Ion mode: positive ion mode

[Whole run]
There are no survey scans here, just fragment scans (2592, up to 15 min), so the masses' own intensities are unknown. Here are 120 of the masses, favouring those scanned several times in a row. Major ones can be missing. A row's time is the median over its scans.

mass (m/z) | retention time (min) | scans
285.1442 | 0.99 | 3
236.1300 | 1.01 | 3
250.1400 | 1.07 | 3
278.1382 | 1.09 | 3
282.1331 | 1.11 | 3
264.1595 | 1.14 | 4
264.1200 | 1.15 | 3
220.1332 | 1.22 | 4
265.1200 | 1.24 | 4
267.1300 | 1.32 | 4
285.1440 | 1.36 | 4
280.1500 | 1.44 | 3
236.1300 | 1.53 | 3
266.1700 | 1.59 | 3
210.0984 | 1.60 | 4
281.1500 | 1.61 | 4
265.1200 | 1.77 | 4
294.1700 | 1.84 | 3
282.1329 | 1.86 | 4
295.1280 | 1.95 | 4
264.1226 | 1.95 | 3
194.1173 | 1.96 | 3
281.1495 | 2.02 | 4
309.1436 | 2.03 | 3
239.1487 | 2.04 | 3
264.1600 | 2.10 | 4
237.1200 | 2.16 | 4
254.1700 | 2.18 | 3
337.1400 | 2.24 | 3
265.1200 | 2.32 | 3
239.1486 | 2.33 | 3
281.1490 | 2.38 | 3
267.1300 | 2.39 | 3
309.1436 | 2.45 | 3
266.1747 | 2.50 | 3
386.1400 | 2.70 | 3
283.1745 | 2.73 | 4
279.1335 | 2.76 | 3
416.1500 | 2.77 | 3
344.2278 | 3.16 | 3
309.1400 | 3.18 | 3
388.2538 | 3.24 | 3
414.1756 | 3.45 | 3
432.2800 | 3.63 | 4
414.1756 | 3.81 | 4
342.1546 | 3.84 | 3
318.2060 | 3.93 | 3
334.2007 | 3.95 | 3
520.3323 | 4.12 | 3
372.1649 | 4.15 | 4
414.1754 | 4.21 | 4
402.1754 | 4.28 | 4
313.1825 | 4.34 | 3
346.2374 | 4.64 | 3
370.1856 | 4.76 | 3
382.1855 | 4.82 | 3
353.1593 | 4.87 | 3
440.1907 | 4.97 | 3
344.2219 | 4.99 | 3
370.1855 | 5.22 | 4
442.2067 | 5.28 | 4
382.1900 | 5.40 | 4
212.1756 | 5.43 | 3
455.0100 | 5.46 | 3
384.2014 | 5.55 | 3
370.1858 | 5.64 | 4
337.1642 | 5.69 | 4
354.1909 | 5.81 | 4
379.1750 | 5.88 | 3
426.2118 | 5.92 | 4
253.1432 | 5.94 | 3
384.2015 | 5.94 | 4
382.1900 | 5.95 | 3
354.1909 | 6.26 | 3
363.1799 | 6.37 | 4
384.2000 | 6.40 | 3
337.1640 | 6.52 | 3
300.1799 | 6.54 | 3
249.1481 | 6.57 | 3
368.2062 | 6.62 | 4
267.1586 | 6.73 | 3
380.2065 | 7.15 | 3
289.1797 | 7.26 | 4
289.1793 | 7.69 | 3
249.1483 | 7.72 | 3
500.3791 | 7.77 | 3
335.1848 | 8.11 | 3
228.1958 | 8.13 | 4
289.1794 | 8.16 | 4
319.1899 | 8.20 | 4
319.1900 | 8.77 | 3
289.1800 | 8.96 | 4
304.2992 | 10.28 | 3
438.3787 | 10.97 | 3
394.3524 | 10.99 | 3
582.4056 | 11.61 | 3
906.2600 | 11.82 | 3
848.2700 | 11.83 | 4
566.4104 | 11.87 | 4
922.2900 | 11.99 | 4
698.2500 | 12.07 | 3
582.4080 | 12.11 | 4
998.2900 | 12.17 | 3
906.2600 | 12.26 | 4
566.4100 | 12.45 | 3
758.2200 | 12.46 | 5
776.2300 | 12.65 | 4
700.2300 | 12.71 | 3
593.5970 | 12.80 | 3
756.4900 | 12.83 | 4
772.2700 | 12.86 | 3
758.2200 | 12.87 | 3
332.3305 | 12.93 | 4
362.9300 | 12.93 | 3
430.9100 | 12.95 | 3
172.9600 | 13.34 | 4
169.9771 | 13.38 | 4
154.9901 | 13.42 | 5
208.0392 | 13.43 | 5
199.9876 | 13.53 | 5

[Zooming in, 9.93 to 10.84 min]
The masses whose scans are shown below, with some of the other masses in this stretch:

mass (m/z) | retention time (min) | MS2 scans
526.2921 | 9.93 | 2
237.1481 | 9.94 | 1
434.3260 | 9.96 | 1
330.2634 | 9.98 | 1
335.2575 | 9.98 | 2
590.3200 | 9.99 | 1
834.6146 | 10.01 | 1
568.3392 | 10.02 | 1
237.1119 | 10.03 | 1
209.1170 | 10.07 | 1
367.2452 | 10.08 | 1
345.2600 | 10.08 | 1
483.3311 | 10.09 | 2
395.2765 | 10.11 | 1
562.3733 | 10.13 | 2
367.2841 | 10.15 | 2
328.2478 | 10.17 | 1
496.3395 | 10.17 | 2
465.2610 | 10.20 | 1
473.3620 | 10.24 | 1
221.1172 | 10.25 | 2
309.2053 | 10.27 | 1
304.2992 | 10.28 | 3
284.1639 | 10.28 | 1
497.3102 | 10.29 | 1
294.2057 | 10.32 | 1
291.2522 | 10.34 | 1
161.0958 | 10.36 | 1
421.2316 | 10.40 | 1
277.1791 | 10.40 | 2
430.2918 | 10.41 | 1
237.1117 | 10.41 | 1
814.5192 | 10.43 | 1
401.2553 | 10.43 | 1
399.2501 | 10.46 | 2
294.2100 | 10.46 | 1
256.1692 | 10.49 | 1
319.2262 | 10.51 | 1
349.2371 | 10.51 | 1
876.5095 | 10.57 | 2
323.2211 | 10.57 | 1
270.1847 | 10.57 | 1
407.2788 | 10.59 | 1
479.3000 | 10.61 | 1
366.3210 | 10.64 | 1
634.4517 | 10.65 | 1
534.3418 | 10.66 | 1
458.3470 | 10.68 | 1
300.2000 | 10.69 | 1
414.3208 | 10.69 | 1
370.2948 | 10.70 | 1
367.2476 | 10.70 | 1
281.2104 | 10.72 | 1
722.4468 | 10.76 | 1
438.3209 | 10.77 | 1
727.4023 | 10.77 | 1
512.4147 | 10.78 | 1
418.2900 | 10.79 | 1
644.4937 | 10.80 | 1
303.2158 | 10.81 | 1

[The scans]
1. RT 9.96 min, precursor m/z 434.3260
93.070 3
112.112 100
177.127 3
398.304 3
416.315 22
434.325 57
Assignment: Ion formula C26H44NO4+; adduct and structure open. (p = 1.00) Likely class: Steroids and steroid derivatives.

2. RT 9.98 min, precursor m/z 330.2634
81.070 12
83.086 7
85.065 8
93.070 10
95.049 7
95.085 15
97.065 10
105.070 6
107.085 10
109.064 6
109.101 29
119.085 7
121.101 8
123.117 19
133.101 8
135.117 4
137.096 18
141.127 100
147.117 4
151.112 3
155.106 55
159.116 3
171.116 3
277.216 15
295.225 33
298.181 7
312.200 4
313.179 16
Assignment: Ion C18H36NO4+, likely [M+NH4]+ of C18H32O4; structure open. (p = 0.96) Likely class: Fatty Acyls.

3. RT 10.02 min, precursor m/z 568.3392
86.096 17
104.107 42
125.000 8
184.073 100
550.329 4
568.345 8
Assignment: Assigned product ions: 184.073 C5H15NO4P+, 104.107 C5H14NO+, 86.096 C5H12N+. [M+H]+ of LPC 22:6, C30H50NO7P (rule-based lipid annotation).

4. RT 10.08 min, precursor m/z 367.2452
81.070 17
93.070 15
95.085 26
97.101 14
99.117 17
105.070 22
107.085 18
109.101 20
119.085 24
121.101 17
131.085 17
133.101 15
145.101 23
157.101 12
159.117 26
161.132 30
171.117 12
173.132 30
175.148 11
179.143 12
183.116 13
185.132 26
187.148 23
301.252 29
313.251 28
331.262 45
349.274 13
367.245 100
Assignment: Small ions: 173.132 C13H17+, 161.132 C12H17+, 159.117 C12H15+, 119.085 C9H11+, 95.085 C7H11+.

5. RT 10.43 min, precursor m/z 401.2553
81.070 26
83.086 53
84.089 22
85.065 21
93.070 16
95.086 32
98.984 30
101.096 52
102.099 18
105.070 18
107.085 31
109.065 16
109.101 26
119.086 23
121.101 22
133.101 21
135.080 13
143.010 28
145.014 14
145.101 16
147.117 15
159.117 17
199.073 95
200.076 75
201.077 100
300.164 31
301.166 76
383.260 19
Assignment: Small ions: 107.085 C8H11+, 101.096 C6H13O+, 95.086 C7H11+, 83.086 C6H11+, 81.070 C6H9+.

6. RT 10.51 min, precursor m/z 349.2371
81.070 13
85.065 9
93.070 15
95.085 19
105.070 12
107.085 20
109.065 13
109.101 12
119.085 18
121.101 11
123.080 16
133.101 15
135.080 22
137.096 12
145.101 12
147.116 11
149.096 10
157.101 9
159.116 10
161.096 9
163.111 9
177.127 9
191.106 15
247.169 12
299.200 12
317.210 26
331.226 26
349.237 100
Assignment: Ion formula C21H33O4+; adduct and structure open. (p = 1.00)

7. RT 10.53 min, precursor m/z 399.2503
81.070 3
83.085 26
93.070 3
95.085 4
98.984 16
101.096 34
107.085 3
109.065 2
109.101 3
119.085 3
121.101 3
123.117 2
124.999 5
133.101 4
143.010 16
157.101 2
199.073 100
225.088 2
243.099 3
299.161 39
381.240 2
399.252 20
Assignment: Tentative: Tri(butoxyethyl)phosphate (C18H39O7P, [M+H]+), CCCCOCCOP(=O)(OCCOCCCC)OCCOCCCC, or a close isomer. (Organic acids and derivatives / Organic phosphoric acids and derivatives)

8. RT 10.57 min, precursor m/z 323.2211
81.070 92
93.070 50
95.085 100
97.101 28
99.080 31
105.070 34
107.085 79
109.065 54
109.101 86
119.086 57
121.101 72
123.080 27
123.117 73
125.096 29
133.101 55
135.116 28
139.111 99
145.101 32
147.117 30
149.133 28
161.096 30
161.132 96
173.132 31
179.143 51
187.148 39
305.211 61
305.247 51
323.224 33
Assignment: Assigned ions: 161.132 C12H17+, 139.111 C9H15O+, 109.101 C8H13+, 107.085 C8H11+, 95.085 C7H11+, 81.070 C6H9+. Ion formula C19H31O4+; adduct and structure open. (p = 1.00)

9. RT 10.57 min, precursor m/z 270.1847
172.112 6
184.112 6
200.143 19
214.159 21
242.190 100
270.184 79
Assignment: Peaks explained: 242.190 C17H24N+, 214.159 C15H20N+, 200.143 C14H18N+, 172.112 C12H14N+. Ion C18H24NO+, likely [M+H]+ of C18H23NO; structure open. (p = 0.81)

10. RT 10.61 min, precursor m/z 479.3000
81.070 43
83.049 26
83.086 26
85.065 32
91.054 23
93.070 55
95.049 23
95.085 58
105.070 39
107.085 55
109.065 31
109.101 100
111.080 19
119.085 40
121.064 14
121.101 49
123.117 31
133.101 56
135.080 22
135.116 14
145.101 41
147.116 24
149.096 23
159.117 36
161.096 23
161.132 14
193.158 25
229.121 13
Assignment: Ion formula C27H43O7+; adduct and structure open. (p = 1.00)

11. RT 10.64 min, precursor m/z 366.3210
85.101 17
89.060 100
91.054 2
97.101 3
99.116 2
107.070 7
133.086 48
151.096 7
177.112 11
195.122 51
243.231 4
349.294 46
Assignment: Assigned product ions: 349.294 C19H41O5+, 195.122 C8H19O5+, 151.096 C6H15O4+, 107.070 C4H11O3+, 85.101 C6H13+. Ion C19H44NO5+, likely [M+NH4]+ of C19H40O5; structure open. (p = 0.98).
Chance of each structure for C19H40O5 [M+NH4]+: 2-[2-[2-(2-undecoxyethoxy)ethoxy]ethoxy]ethanol, CCCCCCCCCCCOCCOCCOCCOCCO: 0.49; none of these: 0.51

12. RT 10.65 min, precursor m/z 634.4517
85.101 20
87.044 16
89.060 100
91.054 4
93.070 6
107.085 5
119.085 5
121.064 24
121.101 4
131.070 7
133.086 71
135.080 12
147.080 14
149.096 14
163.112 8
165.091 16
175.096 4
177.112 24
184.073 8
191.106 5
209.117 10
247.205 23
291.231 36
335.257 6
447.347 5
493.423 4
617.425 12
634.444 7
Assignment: Assigned product ions: 291.231 C19H31O2+, 133.086 C6H13O3+, 121.064 C8H9O+, 89.060 C4H9O2+. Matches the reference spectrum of Nonoxynol-9. Formula C33H60O10, ion [M+NH4]+, structure C(COCCOCCOCCOCCOCCO)OCCOCCOCCOc1ccc(CCCCCCCCC)cc1. Class: Phenol ethers.

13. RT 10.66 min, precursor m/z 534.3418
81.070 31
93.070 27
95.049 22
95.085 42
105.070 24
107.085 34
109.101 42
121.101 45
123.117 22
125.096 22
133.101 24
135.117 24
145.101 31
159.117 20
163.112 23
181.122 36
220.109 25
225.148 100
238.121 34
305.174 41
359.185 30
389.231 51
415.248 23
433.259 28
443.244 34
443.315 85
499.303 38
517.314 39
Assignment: Peaks explained: 443.315 C28H43O4+, 389.231 C23H33O5+, 225.148 C13H21O3+, 121.101 C9H13+, 109.101 C8H13+, 95.085 C7H11+. Ion formula C30H48NO7+; adduct and structure open. (p = 0.99)

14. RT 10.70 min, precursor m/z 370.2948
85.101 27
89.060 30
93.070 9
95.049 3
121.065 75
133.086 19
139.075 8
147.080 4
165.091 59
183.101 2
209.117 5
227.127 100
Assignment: Ion C21H40NO4+, likely [M+NH4]+ of C21H36O4; structure open. (p = 0.99). Likely class: Phenol ethers.
Chance of each structure for C21H36O4 [M+NH4]+: CCCCCCC(C)(C)c1ccc(OCCOCCOCCO)cc1: 0.29; none of these: 0.71

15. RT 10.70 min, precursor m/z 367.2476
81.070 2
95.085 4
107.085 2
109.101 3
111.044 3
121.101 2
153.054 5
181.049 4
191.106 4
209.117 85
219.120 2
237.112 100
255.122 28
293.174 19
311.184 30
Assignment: Ion formula probably C21H35O5+. (p = 0.87)

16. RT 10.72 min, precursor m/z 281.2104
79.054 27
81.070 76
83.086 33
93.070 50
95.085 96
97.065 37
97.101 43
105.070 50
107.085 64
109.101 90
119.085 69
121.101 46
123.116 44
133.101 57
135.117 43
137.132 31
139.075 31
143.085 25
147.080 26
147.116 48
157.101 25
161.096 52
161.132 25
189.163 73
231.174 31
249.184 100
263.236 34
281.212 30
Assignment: Ion formula C17H29O3+; adduct and structure open. (p = 0.99)

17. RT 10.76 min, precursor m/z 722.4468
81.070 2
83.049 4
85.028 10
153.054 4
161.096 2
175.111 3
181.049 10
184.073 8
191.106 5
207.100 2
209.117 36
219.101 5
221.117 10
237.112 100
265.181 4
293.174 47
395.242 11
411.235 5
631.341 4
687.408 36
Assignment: Ion formula probably C39H64NO11+. (p = 0.55)

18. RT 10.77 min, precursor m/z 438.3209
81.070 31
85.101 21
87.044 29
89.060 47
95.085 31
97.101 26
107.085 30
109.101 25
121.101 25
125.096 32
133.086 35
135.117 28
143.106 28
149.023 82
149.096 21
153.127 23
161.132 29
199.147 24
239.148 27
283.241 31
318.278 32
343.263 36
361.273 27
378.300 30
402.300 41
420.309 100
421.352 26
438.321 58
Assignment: Ion formula C25H44NO5+; adduct and structure open. (p = 0.94)

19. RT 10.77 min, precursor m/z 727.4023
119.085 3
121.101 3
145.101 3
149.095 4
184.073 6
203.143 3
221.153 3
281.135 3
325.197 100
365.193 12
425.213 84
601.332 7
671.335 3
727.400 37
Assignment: Ion C39H60NaO11+, likely [M+Na]+ of C39H60O11; structure open. This scan alone may not settle the call. (p = 0.74)

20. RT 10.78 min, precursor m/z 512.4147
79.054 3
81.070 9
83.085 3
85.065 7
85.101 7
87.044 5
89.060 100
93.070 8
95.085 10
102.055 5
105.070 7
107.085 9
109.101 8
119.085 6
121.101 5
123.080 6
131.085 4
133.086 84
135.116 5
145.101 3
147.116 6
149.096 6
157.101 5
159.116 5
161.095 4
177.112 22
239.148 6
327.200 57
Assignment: Fragments: 327.200 C14H31O8+, 133.086 C6H13O3+, 89.060 C4H9O2+. Ion C26H58NO8+, likely [M+NH4]+ of C26H54O8; structure open. (p = 0.91) Likely class: Organooxygen compounds.

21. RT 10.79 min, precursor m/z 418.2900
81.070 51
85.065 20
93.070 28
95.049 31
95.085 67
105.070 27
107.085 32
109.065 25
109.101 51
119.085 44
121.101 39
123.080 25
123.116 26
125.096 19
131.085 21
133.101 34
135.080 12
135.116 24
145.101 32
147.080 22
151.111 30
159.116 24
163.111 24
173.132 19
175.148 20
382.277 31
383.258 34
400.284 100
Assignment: Small ions: 121.101 C9H13+, 119.085 C9H11+, 109.101 C8H13+, 95.085 C7H11+, 81.070 C6H9+.

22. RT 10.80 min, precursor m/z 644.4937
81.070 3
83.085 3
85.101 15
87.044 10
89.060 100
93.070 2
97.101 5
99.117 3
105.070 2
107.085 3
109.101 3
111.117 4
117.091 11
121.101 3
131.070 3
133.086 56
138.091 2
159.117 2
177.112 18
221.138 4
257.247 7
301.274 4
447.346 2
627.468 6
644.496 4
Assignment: Fragments: 177.112 C8H17O4+, 133.086 C6H13O3+, 89.060 C4H9O2+, 85.101 C6H13+. Tentatively CCCCCCCCCCCCOCCOCCOCCOCCOCCOCCOCCOCCOCCOCCO or a related isomer (C32H66O11, [M+NH4]+). (p = 0.66) Likely class: Organooxygen compounds.

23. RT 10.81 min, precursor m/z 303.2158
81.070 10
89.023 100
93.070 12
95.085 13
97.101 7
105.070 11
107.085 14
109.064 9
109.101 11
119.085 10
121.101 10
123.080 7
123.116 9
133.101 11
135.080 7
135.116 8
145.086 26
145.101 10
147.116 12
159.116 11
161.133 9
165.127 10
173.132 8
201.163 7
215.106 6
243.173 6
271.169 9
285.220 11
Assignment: Assigned product ions: 145.086 C7H13O3+, 107.085 C8H11+, 95.085 C7H11+, 89.023 C3H5O3+. Ion formula probably C16H31O5+. (p = 0.57)

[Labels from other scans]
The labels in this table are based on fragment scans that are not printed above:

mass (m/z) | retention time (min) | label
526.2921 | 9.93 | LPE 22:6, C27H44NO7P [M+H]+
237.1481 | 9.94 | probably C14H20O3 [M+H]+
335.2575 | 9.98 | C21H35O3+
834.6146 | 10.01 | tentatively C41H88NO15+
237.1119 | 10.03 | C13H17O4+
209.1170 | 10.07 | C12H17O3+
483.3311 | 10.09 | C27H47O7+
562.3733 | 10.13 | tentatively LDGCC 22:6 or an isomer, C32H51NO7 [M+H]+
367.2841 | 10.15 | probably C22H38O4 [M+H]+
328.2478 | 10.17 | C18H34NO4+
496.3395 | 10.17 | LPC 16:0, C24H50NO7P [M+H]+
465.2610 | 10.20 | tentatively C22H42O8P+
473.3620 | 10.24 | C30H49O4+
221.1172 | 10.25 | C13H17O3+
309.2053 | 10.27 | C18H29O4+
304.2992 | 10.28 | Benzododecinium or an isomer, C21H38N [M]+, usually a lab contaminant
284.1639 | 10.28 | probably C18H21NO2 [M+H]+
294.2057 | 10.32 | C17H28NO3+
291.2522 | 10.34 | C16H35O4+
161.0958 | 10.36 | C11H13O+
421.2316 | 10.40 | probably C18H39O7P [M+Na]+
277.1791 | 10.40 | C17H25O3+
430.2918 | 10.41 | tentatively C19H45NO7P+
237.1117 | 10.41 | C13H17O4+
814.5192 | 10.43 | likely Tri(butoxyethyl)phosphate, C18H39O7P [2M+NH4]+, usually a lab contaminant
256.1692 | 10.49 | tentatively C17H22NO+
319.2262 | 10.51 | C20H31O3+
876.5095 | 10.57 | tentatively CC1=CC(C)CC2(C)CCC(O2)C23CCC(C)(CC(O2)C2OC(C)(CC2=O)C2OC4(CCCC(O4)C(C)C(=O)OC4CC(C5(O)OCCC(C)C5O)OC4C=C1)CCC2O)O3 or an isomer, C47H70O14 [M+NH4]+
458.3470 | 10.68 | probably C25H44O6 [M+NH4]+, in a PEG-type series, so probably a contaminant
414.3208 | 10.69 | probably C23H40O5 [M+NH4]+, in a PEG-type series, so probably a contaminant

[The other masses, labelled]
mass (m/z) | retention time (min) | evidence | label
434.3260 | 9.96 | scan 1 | C26H44NO4+
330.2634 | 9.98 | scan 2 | probably C18H32O4 [M+NH4]+
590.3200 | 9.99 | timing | probably [M+Na]+ of the molecule that gives 568.3392 (LPC 22:6)
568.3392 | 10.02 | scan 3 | LPC 22:6, C30H50NO7P [M+H]+
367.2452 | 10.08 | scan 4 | unknown
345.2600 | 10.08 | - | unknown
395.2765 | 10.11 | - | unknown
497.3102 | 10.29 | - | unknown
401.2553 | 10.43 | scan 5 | unknown
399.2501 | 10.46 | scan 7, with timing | probably [M+H]+ of the molecule that gives 814.5192 (likely Tri(butoxyethyl)phosphate), usually a lab contaminant
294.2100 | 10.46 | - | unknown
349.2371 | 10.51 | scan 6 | C21H33O4+
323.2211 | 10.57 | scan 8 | C19H31O4+
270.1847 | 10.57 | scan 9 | probably C18H23NO [M+H]+
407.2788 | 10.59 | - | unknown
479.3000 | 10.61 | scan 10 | C27H43O7+
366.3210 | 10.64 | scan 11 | probably C19H40O5 [M+NH4]+, in a PEG-type series, so probably a contaminant
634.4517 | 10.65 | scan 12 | putatively Nonoxynol-9, C33H60O10 [M+NH4]+, usually a lab contaminant
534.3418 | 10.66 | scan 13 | C30H48NO7+
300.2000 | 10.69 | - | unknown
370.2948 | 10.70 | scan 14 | probably C21H36O4 [M+NH4]+, in a PEG-type series, so probably a contaminant
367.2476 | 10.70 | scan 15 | tentatively C21H35O5+
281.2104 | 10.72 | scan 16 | C17H29O3+
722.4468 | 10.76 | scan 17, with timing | probably [M+NH4]+ of the molecule that gives 727.4023 (C39H60O11)
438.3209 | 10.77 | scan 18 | C25H44NO5+
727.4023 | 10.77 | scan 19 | probably C39H60O11 [M+Na]+
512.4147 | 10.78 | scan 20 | probably C26H54O8 [M+NH4]+, in a PEG-type series, so probably a contaminant
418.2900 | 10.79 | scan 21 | unknown
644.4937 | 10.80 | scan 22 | tentatively CCCCCCCCCCCCOCCOCCOCCOCCOCCOCCOCCOCCOCCOCCO or an isomer, C32H66O11 [M+NH4]+, usually a lab contaminant
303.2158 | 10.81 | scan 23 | tentatively C16H31O5+

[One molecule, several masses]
- At 10.02 min, 2 masses probably come from one molecule, LPC 22:6 (C30H50NO7P): 568.3392 [M+H]+ and 590.3200 [M+Na]+.
- At 10.43 min, 2 masses probably come from one molecule, likely Tri(butoxyethyl)phosphate (C18H39O7P), usually a lab contaminant: 814.5192 [2M+NH4]+ and 399.2501 [M+H]+.
- At 10.77 min, 2 masses probably come from one molecule, C39H60O11: 727.4023 [M+Na]+ and 722.4468 [M+NH4]+.